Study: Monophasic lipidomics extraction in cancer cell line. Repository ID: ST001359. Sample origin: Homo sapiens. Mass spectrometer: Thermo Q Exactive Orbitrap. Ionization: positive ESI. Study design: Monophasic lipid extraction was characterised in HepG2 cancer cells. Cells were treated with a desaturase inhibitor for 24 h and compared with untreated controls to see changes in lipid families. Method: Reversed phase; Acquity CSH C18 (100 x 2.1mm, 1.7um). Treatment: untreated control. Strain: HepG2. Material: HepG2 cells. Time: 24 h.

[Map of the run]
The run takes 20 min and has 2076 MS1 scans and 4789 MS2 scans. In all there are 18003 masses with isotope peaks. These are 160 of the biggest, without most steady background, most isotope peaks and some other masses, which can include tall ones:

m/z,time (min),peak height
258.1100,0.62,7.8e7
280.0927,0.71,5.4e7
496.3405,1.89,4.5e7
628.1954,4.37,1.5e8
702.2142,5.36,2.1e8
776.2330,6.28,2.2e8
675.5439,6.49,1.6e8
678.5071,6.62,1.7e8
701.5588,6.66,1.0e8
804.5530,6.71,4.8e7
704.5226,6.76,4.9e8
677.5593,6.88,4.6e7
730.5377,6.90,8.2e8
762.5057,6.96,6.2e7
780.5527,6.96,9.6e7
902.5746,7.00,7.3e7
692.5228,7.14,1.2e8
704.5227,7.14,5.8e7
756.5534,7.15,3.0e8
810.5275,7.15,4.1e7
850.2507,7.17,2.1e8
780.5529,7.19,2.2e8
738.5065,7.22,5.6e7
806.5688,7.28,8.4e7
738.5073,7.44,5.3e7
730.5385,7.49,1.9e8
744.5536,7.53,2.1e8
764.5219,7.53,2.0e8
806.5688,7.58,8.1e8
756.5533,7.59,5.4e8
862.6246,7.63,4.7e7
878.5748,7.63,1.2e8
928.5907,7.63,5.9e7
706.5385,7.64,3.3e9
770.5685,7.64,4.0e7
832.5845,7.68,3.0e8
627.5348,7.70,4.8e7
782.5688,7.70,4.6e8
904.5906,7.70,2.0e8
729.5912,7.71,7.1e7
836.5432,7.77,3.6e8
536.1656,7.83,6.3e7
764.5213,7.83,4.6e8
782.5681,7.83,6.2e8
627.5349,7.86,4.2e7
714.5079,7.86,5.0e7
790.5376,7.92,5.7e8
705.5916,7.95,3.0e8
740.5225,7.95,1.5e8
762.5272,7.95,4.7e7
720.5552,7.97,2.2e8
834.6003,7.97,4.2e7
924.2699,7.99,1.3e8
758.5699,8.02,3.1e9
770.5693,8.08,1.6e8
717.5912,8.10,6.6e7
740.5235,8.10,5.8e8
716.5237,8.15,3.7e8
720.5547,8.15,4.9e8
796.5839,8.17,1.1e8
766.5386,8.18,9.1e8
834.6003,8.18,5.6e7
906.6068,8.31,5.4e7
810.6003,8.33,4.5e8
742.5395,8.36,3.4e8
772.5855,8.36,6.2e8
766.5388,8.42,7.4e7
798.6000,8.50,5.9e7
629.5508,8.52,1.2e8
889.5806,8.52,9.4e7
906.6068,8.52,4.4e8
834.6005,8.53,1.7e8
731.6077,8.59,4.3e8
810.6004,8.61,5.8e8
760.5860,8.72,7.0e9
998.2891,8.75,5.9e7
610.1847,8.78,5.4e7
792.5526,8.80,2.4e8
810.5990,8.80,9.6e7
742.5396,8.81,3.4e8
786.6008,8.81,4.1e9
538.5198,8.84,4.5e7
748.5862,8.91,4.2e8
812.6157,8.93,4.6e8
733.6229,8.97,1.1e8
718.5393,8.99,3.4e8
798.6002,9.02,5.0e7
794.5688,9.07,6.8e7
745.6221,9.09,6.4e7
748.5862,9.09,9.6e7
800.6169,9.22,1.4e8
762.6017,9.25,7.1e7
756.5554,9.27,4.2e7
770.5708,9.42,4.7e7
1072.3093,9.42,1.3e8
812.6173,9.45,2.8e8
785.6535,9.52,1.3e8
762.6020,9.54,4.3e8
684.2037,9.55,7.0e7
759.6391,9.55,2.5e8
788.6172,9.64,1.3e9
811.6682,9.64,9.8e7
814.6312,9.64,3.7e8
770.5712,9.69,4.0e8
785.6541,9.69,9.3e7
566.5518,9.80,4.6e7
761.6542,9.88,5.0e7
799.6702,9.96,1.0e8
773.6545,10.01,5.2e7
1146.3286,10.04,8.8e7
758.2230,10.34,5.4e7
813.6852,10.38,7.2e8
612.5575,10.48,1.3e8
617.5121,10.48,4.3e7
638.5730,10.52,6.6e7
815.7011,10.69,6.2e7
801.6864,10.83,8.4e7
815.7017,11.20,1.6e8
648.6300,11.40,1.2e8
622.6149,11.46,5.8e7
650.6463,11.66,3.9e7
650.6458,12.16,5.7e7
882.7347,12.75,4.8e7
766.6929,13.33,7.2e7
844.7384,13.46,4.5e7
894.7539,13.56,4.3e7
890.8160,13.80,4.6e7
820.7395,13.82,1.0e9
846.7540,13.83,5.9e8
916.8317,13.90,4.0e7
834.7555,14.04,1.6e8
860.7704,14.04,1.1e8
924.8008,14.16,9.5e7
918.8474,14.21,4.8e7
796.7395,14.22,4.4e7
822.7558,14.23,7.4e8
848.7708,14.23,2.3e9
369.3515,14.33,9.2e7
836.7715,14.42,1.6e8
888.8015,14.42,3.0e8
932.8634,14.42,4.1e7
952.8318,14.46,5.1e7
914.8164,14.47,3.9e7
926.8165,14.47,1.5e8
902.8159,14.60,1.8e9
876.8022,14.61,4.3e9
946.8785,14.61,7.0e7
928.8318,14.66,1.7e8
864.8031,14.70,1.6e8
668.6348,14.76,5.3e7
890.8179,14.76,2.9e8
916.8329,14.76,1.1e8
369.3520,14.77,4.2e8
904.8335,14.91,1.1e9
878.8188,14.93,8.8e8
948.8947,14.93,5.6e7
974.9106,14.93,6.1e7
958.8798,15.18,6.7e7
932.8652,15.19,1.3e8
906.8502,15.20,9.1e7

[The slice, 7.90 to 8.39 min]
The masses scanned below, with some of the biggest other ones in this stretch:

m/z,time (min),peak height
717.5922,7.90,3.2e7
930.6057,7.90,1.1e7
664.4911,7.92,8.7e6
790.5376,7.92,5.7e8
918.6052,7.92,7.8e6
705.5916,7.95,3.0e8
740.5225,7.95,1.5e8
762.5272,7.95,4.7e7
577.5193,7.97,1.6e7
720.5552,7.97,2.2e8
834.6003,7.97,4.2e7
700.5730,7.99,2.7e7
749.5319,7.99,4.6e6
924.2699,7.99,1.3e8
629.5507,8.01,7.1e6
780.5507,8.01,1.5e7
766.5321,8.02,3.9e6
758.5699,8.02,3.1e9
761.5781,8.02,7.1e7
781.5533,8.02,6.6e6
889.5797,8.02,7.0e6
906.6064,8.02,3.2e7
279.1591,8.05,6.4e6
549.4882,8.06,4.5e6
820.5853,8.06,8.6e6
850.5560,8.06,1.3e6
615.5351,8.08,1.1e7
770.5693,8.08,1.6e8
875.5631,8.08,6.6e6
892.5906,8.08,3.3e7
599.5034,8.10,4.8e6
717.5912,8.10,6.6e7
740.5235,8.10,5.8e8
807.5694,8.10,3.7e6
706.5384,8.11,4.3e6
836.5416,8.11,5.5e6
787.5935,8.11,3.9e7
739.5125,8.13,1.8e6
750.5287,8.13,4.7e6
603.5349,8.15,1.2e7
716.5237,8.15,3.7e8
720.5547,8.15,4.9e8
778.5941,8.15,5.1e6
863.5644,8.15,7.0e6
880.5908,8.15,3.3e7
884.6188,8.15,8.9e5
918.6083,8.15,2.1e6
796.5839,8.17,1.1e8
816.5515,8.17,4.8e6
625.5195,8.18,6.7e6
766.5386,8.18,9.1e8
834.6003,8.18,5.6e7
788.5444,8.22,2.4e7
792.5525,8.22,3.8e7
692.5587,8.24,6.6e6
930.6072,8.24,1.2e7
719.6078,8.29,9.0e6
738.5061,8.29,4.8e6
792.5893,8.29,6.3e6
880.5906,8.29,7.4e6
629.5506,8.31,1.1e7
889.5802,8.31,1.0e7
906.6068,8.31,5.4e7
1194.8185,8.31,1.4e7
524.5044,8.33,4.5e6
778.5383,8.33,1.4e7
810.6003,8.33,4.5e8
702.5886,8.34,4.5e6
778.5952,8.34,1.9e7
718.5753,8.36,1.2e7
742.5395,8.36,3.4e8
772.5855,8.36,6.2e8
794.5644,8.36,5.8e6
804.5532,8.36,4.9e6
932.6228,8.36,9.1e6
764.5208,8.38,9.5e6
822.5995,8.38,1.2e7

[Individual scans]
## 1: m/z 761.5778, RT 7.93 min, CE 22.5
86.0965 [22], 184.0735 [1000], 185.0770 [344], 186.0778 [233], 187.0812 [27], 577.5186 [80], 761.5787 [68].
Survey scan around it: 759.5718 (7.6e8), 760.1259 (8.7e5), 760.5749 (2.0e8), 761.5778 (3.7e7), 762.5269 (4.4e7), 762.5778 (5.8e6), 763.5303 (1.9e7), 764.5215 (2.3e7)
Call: Best ion formula, uncertain: C41H82N2O8P+. Another ion of the same compound would help confirm this. (p = 0.78).
Peak assignments:
- 761.5787 C41H82N2O8P+ (precursor)
- 184.0735 C5H15NO4P+

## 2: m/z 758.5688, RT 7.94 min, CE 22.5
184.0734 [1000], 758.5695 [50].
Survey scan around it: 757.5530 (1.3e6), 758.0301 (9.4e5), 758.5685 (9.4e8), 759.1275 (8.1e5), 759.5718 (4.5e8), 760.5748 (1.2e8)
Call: C42H81NO8P+; most likely C42H80NO8P as [M+H]+. No structure assigned. (p = 0.89).
Peak assignments:
- 758.5695 C42H81NO8P+ (precursor)
- 184.0734 C5H15NO4P+

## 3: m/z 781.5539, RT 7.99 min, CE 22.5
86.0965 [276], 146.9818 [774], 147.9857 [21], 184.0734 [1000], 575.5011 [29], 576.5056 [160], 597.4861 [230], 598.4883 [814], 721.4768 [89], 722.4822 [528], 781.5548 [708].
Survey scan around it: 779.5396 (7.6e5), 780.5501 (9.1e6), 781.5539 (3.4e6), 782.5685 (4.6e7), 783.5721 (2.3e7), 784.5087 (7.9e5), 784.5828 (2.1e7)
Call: Composition C42H80NNaO8P+; not identified further. (p = 0.97) Class: Glycerophospholipids. The selected precursor is its M+1 isotope peak.

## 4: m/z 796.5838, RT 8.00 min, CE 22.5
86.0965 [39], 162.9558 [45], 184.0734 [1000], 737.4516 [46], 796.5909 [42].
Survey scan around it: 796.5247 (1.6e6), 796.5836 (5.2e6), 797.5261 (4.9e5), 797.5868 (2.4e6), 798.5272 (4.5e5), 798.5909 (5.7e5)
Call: C45H83NO8P+; most likely C45H82NO8P as [M+H]+. No structure assigned. (p = 0.88).
Peak assignments:
- 796.5909 C45H83NO8P+ (precursor)
- 184.0734 C5H15NO4P+

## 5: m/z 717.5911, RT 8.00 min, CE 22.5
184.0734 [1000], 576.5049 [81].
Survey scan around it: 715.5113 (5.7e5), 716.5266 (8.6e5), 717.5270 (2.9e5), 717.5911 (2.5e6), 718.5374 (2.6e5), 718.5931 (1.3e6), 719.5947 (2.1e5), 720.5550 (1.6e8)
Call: C40H82N2O6P+; most likely C40H81N2O6P as [M+H]+. No structure assigned. (p = 0.85).
Peak assignments:
- 184.0734 C5H15NO4P+

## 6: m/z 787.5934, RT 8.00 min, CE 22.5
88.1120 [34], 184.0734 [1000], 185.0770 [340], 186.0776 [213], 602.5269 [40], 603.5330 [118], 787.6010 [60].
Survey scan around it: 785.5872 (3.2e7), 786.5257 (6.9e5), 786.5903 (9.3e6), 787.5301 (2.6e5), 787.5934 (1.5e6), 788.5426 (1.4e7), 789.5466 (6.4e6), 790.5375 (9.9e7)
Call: Best ion formula, uncertain: C43H84N2O8P+. Another ion of the same compound would help confirm this. (p = 0.78).
Peak assignments:
- 787.6010 C43H84N2O8P+ (precursor)
- 184.0734 C5H15NO4P+

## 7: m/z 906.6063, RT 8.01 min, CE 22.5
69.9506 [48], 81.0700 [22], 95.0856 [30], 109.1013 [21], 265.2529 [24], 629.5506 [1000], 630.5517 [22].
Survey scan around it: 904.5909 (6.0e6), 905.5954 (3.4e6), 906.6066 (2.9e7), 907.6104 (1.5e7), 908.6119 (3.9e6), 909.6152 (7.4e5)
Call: PI 38:3, C47H85O13P, [M+NH4]+; phosphatidylinositol by its class-specific fragments.
Peak assignments:
- 629.5506 C41H73O4+

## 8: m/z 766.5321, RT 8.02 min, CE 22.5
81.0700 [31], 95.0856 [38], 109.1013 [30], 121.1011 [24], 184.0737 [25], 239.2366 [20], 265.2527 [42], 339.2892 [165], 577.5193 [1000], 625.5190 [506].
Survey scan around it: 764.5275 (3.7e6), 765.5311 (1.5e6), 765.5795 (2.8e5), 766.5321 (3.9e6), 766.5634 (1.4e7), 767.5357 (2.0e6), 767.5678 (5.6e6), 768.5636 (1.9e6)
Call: Best ion formula, uncertain: C41H78NNaO8P+. The spectrum may be mixed.
Peak assignments:
- 339.2892 C21H39O3+
- 265.2527 C18H33O+

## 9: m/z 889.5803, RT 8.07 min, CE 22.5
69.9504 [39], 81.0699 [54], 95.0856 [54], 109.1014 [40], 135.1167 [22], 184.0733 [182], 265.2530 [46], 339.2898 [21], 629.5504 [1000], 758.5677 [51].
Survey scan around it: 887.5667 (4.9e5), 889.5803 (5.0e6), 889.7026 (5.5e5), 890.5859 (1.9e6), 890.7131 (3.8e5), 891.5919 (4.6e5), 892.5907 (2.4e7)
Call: Elutes with scan 7, and together they fit one molecule, C47H85O13P, as [M+NH4]+ there and [M+H]+ here. Tentatively the lipid PI 38:3 (C47H85O13P, [M+H]+). (p = 0.58).
Peak assignments:
- 629.5504 C41H73O4+
- 265.2530 C18H33O+
- 95.0856 C7H11+
- 81.0699 C6H9+

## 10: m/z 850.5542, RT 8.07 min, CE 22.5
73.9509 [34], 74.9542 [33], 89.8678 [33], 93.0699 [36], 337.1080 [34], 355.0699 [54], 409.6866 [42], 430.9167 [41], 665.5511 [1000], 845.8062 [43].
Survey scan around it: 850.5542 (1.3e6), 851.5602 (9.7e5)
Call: Best ion formula, uncertain: C47H81NO10P+. This scan alone may not settle the call. (p = 0.84)

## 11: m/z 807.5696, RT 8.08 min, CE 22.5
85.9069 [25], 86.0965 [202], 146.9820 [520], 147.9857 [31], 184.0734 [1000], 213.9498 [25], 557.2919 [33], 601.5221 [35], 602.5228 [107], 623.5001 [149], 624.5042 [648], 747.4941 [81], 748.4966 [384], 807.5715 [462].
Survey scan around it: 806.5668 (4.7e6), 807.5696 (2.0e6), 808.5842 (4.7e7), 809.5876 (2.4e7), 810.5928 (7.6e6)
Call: Best ion formula, uncertain: C44H82NNaO8P+. (p = 0.88) Class: Glycerophospholipids. The selected precursor is its M+1 isotope peak.

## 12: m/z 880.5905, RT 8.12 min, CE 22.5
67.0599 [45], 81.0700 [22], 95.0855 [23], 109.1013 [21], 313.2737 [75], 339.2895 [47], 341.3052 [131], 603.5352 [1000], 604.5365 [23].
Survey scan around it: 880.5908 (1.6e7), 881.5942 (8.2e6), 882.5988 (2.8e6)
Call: Level 3: PI 36:2 | C45H83O13P | [M+NH4]+. Only the total of carbons and double bonds is known.
Peak assignments:
- 603.5352 C39H71O4+
- 341.3052 C21H41O3+
- 339.2895 C21H39O3+
- 313.2737 C19H37O3+

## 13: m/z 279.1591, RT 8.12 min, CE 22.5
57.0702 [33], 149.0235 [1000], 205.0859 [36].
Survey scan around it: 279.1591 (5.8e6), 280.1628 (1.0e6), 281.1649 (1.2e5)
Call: C16H23O4+; most likely C16H22O4 as [M+H]+. No structure assigned. (p = 0.77).
Ranked candidates for C16H22O4 [M+H]+:
- 44% Dibutyl phthalate, CCCCOC(=O)c1ccccc1C(=O)OCCCC
- 9% Diisobutyl phthalate, CC(C)COC(=O)c1ccccc1C(=O)OCC(C)C
- 7% Butyl isobutyl phthalate, CCCCOC(=O)c1ccccc1C(=O)OCC(C)C
- 6% Octyl hydrogen phthalate, CCCCCCCCOC(=O)c1ccccc1C(=O)O
- 34% not listed
Peak assignments:
- 149.0235 C8H5O3+ (C8H18O lost)

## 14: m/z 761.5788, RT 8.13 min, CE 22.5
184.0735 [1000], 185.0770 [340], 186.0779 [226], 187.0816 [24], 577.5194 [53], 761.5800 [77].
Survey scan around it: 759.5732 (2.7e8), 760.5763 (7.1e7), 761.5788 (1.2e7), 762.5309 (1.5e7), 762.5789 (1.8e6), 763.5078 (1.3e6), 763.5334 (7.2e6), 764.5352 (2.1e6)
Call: Best ion formula, uncertain: C41H82N2O8P+. Another ion of the same compound would help confirm this. (p = 0.76).
Peak assignments:
- 761.5800 C41H82N2O8P+ (precursor)
- 184.0735 C5H15NO4P+

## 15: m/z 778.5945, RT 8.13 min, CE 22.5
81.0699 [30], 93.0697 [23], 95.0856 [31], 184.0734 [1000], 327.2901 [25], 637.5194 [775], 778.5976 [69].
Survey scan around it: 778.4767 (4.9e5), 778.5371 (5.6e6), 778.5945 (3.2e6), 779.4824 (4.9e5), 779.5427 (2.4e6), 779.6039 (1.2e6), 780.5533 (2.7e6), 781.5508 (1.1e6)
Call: Tentatively the lipid PS O-36:0 (C42H84NO9P, [M+H]+). (p = 0.54) The spectrum may be mixed.
Peak assignments:
- 778.5976 C42H85NO9P+ (precursor)
- 637.5194 C35H74O7P+ (C7H11NO2 lost)
- 184.0734 C5H15NO4P+

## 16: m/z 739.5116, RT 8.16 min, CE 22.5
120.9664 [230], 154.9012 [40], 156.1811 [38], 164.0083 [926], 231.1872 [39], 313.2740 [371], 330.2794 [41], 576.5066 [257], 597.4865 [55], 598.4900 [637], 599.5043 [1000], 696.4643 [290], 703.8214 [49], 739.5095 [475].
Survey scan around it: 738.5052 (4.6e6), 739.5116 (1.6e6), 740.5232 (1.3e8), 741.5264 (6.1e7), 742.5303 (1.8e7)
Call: Likely the lipid PE 34:2 (C39H74NO8P, [M+Na]+). The selected precursor is its M+1 isotope peak. (p = 0.82)

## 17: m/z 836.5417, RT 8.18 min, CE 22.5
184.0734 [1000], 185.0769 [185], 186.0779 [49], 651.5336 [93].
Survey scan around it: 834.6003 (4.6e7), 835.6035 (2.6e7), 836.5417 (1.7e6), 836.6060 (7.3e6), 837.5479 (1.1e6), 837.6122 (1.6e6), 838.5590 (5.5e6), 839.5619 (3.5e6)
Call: C46H79NO10P+; most likely C46H78NO10P as [M+H]+. No structure assigned. (p = 0.96).
Peak assignments:
- 184.0734 C5H15NO4P+

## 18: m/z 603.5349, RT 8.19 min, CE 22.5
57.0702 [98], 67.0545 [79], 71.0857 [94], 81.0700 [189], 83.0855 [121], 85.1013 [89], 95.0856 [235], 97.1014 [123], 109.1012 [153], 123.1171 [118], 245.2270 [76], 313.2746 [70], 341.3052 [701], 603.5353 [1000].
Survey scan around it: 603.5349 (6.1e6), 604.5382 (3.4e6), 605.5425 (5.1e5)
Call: Elutes with scan 12, whose fragments include this mass, so it may be a piece broken off in the ion source. Without that clue: C39H71O4+; most likely C39H72O5 as [M+H-H2O]+. No structure assigned. (p = 0.89).
Peak assignments:
- 603.5353 C39H71O4+ (precursor)
- 341.3052 C21H41O3+
- 313.2746 C19H37O3+
- 245.2270 C18H29+
- 123.1171 C9H15+
- 109.1012 C8H13+
- 97.1014 C7H13+
- 95.0856 C7H11+
- 85.1013 C6H13+
- 83.0855 C6H11+
- 81.0700 C6H9+
- 71.0857 C5H11+
- 67.0545 C5H7+
- 57.0702 C4H9+

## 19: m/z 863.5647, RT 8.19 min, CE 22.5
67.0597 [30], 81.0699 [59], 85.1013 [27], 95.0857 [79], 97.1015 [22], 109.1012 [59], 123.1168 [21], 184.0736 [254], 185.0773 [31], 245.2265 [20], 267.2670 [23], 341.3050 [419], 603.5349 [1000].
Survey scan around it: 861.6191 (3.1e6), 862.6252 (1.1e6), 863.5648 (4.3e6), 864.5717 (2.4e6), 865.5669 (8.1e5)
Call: Comes out with scan 12, and the two masses fit one molecule, C45H83O13P, as [M+NH4]+ there and [M+H]+ here. Tentatively the lipid PI 36:2 (C45H83O13P, [M+H]+). (p = 0.56).
Peak assignments:
- 603.5349 C39H71O4+
- 341.3050 C21H41O3+
- 109.1012 C8H13+
- 95.0857 C7H11+
- 81.0699 C6H9+

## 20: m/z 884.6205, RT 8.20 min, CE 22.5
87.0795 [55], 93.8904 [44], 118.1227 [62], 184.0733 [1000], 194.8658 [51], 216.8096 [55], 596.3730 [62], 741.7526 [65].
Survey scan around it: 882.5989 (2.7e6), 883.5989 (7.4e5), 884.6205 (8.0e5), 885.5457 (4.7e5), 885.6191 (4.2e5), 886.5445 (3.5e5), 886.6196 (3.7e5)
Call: PC 44:9, C52H86NO8P, [M+H]+; phosphatidylcholine by its class-specific fragments.
Peak assignments:
- 596.3730 C32H55NO7P+
- 184.0733 C5H15NO4P+
- 118.1227 C6H16NO+
- 87.0795 C5H11O+

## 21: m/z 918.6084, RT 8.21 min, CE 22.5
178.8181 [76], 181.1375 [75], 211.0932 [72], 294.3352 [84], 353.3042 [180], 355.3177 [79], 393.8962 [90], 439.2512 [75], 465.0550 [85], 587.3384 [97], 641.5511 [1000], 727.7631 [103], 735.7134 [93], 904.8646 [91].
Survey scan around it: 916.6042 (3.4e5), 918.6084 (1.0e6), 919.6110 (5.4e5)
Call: [M+NH4]+ of PI 39:4, C48H85O13P (rule-based lipid annotation).
Peak assignments:
- 641.5511 C42H73O4+
- 353.3042 C22H41O3+

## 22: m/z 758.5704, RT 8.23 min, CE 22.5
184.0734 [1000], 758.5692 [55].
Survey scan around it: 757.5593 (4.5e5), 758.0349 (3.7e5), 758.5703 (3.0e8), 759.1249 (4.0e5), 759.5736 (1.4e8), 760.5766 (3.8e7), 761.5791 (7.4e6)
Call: C42H81NO8P+; most likely C42H80NO8P as [M+H]+. No structure assigned. (p = 0.89).
Peak assignments:
- 758.5692 C42H81NO8P+ (precursor)
- 184.0734 C5H15NO4P+

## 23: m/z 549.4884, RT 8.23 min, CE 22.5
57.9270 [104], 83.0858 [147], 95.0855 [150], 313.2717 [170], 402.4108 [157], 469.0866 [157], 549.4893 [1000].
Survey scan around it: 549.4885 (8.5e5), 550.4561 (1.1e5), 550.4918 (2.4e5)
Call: Composition C35H65O4+; not identified further. This scan alone may not settle the call.

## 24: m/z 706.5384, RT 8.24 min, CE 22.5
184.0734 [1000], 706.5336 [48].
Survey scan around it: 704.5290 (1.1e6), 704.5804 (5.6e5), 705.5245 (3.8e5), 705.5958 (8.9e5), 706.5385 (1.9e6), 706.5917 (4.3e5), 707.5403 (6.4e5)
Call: C38H77NO8P+; most likely C38H76NO8P as [M+H]+. No structure assigned. (p = 0.97).
Peak assignments:
- 706.5336 C38H77NO8P+ (precursor)
- 184.0734 C5H15NO4P+

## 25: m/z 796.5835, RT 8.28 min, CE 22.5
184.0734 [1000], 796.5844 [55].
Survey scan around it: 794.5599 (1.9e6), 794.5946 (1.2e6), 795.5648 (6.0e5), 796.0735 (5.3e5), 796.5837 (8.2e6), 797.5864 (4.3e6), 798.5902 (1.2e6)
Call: Best ion formula, uncertain: C45H83NO8P+. (p = 0.51). Class: Glycerophospholipids.
Peak assignments:
- 796.5844 C45H83NO8P+ (precursor)
- 184.0734 C5H15NO4P+

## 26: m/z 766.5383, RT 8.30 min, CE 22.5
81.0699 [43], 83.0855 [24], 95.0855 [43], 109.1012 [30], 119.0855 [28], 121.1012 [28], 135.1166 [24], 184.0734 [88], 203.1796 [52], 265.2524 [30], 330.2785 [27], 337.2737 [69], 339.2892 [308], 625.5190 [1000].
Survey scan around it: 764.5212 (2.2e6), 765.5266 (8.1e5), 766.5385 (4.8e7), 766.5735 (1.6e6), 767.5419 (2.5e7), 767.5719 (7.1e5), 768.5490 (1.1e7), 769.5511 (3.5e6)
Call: Composition C43H77NO8P+; not identified further. (p = 1.00).
Peak assignments:
- 625.5190 C41H69O4+ (C2H8NO4P lost)
- 339.2892 C21H39O3+
- 337.2737 C21H37O3+
- 203.1796 C15H23+
- 184.0734 C5H15NO4P+
- 95.0855 C7H11+
- 81.0699 C6H9+

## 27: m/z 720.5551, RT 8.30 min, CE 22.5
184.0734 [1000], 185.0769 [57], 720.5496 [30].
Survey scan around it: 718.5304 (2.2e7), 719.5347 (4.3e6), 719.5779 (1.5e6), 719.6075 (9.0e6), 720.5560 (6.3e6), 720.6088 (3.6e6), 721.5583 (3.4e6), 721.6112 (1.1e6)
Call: Lipid PC 31:0 (C39H78NO8P, [M+H]+); chains and positions are not fixed. (p = 0.99).
Peak assignments:
- 720.5496 C39H79NO8P+ (precursor)
- 184.0734 C5H15NO4P+

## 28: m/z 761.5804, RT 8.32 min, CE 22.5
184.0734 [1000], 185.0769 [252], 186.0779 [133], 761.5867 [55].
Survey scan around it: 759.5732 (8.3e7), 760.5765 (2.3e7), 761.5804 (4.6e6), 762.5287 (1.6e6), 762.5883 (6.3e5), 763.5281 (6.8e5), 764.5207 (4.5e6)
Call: Tentatively the lipid PC 31:0 (C39H78NO8P, [M+CH3CN+H]+). Another ion of the same compound would help confirm this. (p = 0.52).
Peak assignments:
- 761.5867 C41H82N2O8P+ (precursor)
- 184.0734 C5H15NO4P+

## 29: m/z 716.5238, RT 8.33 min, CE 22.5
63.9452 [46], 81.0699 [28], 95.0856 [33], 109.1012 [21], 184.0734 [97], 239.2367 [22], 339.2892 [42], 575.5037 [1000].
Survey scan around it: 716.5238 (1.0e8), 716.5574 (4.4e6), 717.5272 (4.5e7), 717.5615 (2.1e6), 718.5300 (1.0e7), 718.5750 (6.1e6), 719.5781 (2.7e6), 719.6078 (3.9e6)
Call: Composition C39H75NO8P+; not identified further. (p = 1.00). Class: Glycerophospholipids.
Peak assignments:
- 575.5037 C37H67O4+ (C2H8NO4P lost)
- 339.2892 C21H39O3+
- 184.0734 C5H15NO4P+

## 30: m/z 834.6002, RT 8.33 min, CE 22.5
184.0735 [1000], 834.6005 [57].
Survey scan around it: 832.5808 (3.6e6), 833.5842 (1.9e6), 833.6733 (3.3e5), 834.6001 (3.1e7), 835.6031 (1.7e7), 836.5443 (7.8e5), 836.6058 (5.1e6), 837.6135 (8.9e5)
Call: C48H85NO8P+; most likely C48H84NO8P as [M+H]+. No structure assigned. (p = 1.00). Class: Glycerophospholipids.
Peak assignments:
- 834.6005 C48H85NO8P+ (precursor)
- 184.0735 C5H15NO4P+

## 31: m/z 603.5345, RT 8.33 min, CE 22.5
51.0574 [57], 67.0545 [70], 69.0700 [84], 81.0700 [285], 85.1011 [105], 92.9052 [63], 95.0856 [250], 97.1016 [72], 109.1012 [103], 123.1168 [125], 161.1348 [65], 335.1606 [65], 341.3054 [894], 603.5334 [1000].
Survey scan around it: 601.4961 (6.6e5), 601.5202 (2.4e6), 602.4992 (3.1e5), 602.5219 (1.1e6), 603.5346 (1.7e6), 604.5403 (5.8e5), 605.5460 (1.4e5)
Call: This mass peaks at the same time as that of scan 12, which has this ion among its fragments, so it may be a piece formed before the scan. Without that clue: C39H71O4+; most likely C39H72O5 as [M+H-H2O]+. No structure assigned. (p = 0.85). Class: Glycerolipids.
Peak assignments:
- 603.5334 C39H71O4+ (precursor)
- 341.3054 C21H41O3+
- 123.1168 C9H15+
- 109.1012 C8H13+
- 97.1016 C7H13+
- 95.0856 C7H11+
- 85.1011 C6H13+
- 81.0700 C6H9+
- 69.0700 C5H9+
- 67.0545 C5H7+

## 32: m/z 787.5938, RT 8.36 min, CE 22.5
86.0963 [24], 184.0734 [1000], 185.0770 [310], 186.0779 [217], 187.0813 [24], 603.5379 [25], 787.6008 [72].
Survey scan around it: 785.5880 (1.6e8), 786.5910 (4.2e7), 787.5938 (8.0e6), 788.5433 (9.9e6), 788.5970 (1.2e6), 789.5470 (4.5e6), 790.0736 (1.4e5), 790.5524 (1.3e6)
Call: Best ion formula, uncertain: C41H85N2NaO8P+. Another ion of the same compound would help confirm this. (p = 0.90)

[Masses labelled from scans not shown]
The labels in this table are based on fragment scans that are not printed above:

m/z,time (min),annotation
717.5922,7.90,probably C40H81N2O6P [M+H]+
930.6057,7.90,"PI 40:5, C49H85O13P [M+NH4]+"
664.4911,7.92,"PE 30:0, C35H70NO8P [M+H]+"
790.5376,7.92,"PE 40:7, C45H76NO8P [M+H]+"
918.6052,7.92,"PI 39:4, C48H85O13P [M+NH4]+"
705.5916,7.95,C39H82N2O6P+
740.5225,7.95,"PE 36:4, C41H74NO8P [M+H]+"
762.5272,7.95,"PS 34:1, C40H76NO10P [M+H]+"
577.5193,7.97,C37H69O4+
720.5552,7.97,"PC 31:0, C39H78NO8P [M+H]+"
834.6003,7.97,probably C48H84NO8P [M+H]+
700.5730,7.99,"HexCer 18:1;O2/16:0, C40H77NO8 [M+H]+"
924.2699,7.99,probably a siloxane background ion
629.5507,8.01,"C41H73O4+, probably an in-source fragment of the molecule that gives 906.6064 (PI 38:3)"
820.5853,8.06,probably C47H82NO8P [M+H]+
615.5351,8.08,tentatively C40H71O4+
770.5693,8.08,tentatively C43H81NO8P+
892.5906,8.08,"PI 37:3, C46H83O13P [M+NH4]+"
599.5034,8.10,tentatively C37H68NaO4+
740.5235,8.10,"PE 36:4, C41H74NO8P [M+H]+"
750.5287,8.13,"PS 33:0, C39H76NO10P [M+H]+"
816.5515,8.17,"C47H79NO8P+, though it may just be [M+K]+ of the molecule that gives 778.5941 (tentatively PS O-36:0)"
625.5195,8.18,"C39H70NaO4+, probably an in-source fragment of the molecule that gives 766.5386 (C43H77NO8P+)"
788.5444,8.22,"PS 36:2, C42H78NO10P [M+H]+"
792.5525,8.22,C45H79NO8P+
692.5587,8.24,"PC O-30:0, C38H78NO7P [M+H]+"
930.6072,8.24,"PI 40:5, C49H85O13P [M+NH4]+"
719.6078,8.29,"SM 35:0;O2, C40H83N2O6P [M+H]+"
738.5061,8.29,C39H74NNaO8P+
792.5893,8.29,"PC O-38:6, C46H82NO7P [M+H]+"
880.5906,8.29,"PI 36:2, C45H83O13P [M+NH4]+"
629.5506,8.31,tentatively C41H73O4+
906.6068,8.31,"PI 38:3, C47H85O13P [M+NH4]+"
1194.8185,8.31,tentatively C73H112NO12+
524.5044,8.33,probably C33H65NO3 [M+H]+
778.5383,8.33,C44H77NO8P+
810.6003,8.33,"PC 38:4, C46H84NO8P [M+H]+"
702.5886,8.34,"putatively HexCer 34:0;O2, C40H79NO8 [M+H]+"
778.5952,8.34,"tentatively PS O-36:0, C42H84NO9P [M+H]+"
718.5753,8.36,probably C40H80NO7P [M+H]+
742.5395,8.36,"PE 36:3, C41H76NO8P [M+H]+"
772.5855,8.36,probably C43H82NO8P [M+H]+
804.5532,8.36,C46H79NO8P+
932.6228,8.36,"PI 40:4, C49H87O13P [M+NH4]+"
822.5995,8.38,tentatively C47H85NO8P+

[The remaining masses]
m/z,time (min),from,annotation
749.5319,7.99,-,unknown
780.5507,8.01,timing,probably [M+Na]+ of the molecule that gives 758.5699 (C42H80NO8P)
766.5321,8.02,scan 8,tentatively C41H78NNaO8P+ (the spectrum may be mixed)
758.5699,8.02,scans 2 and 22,probably C42H80NO8P [M+H]+
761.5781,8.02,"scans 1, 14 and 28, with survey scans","probably an isotope peak of 758.5699, and not the ion that its scan alone suggests"
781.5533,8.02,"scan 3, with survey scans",probably an isotope peak of 780.5507
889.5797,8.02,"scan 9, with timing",probably [M+H]+ of the molecule that gives 906.6064 (PI 38:3)
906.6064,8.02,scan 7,"PI 38:3, C47H85O13P [M+NH4]+"
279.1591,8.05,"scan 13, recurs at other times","probably C16H22O4 [M+H]+ (perhaps background, or a peak's tail)"
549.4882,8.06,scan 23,probably C35H65O4+
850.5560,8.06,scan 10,tentatively C47H81NO10P+
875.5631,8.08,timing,probably [M+H]+ of the molecule that gives 892.5906 (PI 37:3)
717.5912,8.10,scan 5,probably C40H81N2O6P [M+H]+
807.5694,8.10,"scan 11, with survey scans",probably an isotope peak of 806.5670
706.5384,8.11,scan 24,probably C38H76NO8P [M+H]+
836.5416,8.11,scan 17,probably C46H78NO10P [M+H]+
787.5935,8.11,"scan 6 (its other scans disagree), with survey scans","probably an isotope peak of 784.5847, and not the ion that its scan alone suggests"
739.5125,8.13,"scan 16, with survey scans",probably an isotope peak of 738.5054
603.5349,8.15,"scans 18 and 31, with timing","C39H71O4+, probably an in-source fragment of the molecule that gives 880.5908 (PI 36:2)"
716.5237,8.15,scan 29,C39H75NO8P+
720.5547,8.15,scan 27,"PC 31:0, C39H78NO8P [M+H]+"
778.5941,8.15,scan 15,"tentatively PS O-36:0, C42H84NO9P [M+H]+ (the spectrum may be mixed)"
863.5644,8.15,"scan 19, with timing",probably [M+H]+ of the molecule that gives 880.5908 (PI 36:2)
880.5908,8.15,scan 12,"PI 36:2, C45H83O13P [M+NH4]+"
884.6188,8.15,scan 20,"PC 44:9, C52H86NO8P [M+H]+"
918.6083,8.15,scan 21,"PI 39:4, C48H85O13P [M+NH4]+"
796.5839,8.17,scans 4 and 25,probably C45H82NO8P [M+H]+
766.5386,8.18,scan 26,C43H77NO8P+
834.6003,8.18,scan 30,probably C48H84NO8P [M+H]+
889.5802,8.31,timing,probably [M+H]+ of the molecule that gives 906.6068 (PI 38:3)
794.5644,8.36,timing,probably [M+Na]+ of the molecule that gives 772.5855 (C43H82NO8P)
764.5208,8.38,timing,probably [M+Na]+ of the molecule that gives 742.5395 (PE 36:3)

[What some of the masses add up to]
- At 8.02 min, 3 masses probably come from one molecule, PI 38:3 (C47H85O13P): 906.6064 [M+NH4]+, 889.5797 [M+H]+ and 629.5507 fragment.
- At 8.02 min, 2 masses probably come from one molecule, C42H80NO8P: 758.5699 [M+H]+ and 780.5507 [M+Na]+.
- At 8.08 min, 2 masses probably come from one molecule, PI 37:3 (C46H83O13P): 892.5906 [M+NH4]+ and 875.5631 [M+H]+.
- At 8.15 min, 3 masses probably come from one molecule, PI 36:2 (C45H83O13P): 880.5908 [M+NH4]+, 863.5644 [M+H]+ and 603.5349 fragment.
- At 8.31 min, 2 masses probably come from one molecule, PI 38:3 (C47H85O13P): 906.6068 [M+NH4]+ and 889.5802 [M+H]+.
- At 8.36 min, 2 masses probably come from one molecule, PE 36:3 (C41H76NO8P): 742.5395 [M+H]+ and 764.5208 [M+Na]+.
- At 8.36 min, 2 masses probably come from one molecule, C43H82NO8P: 772.5855 [M+H]+ and 794.5644 [M+Na]+.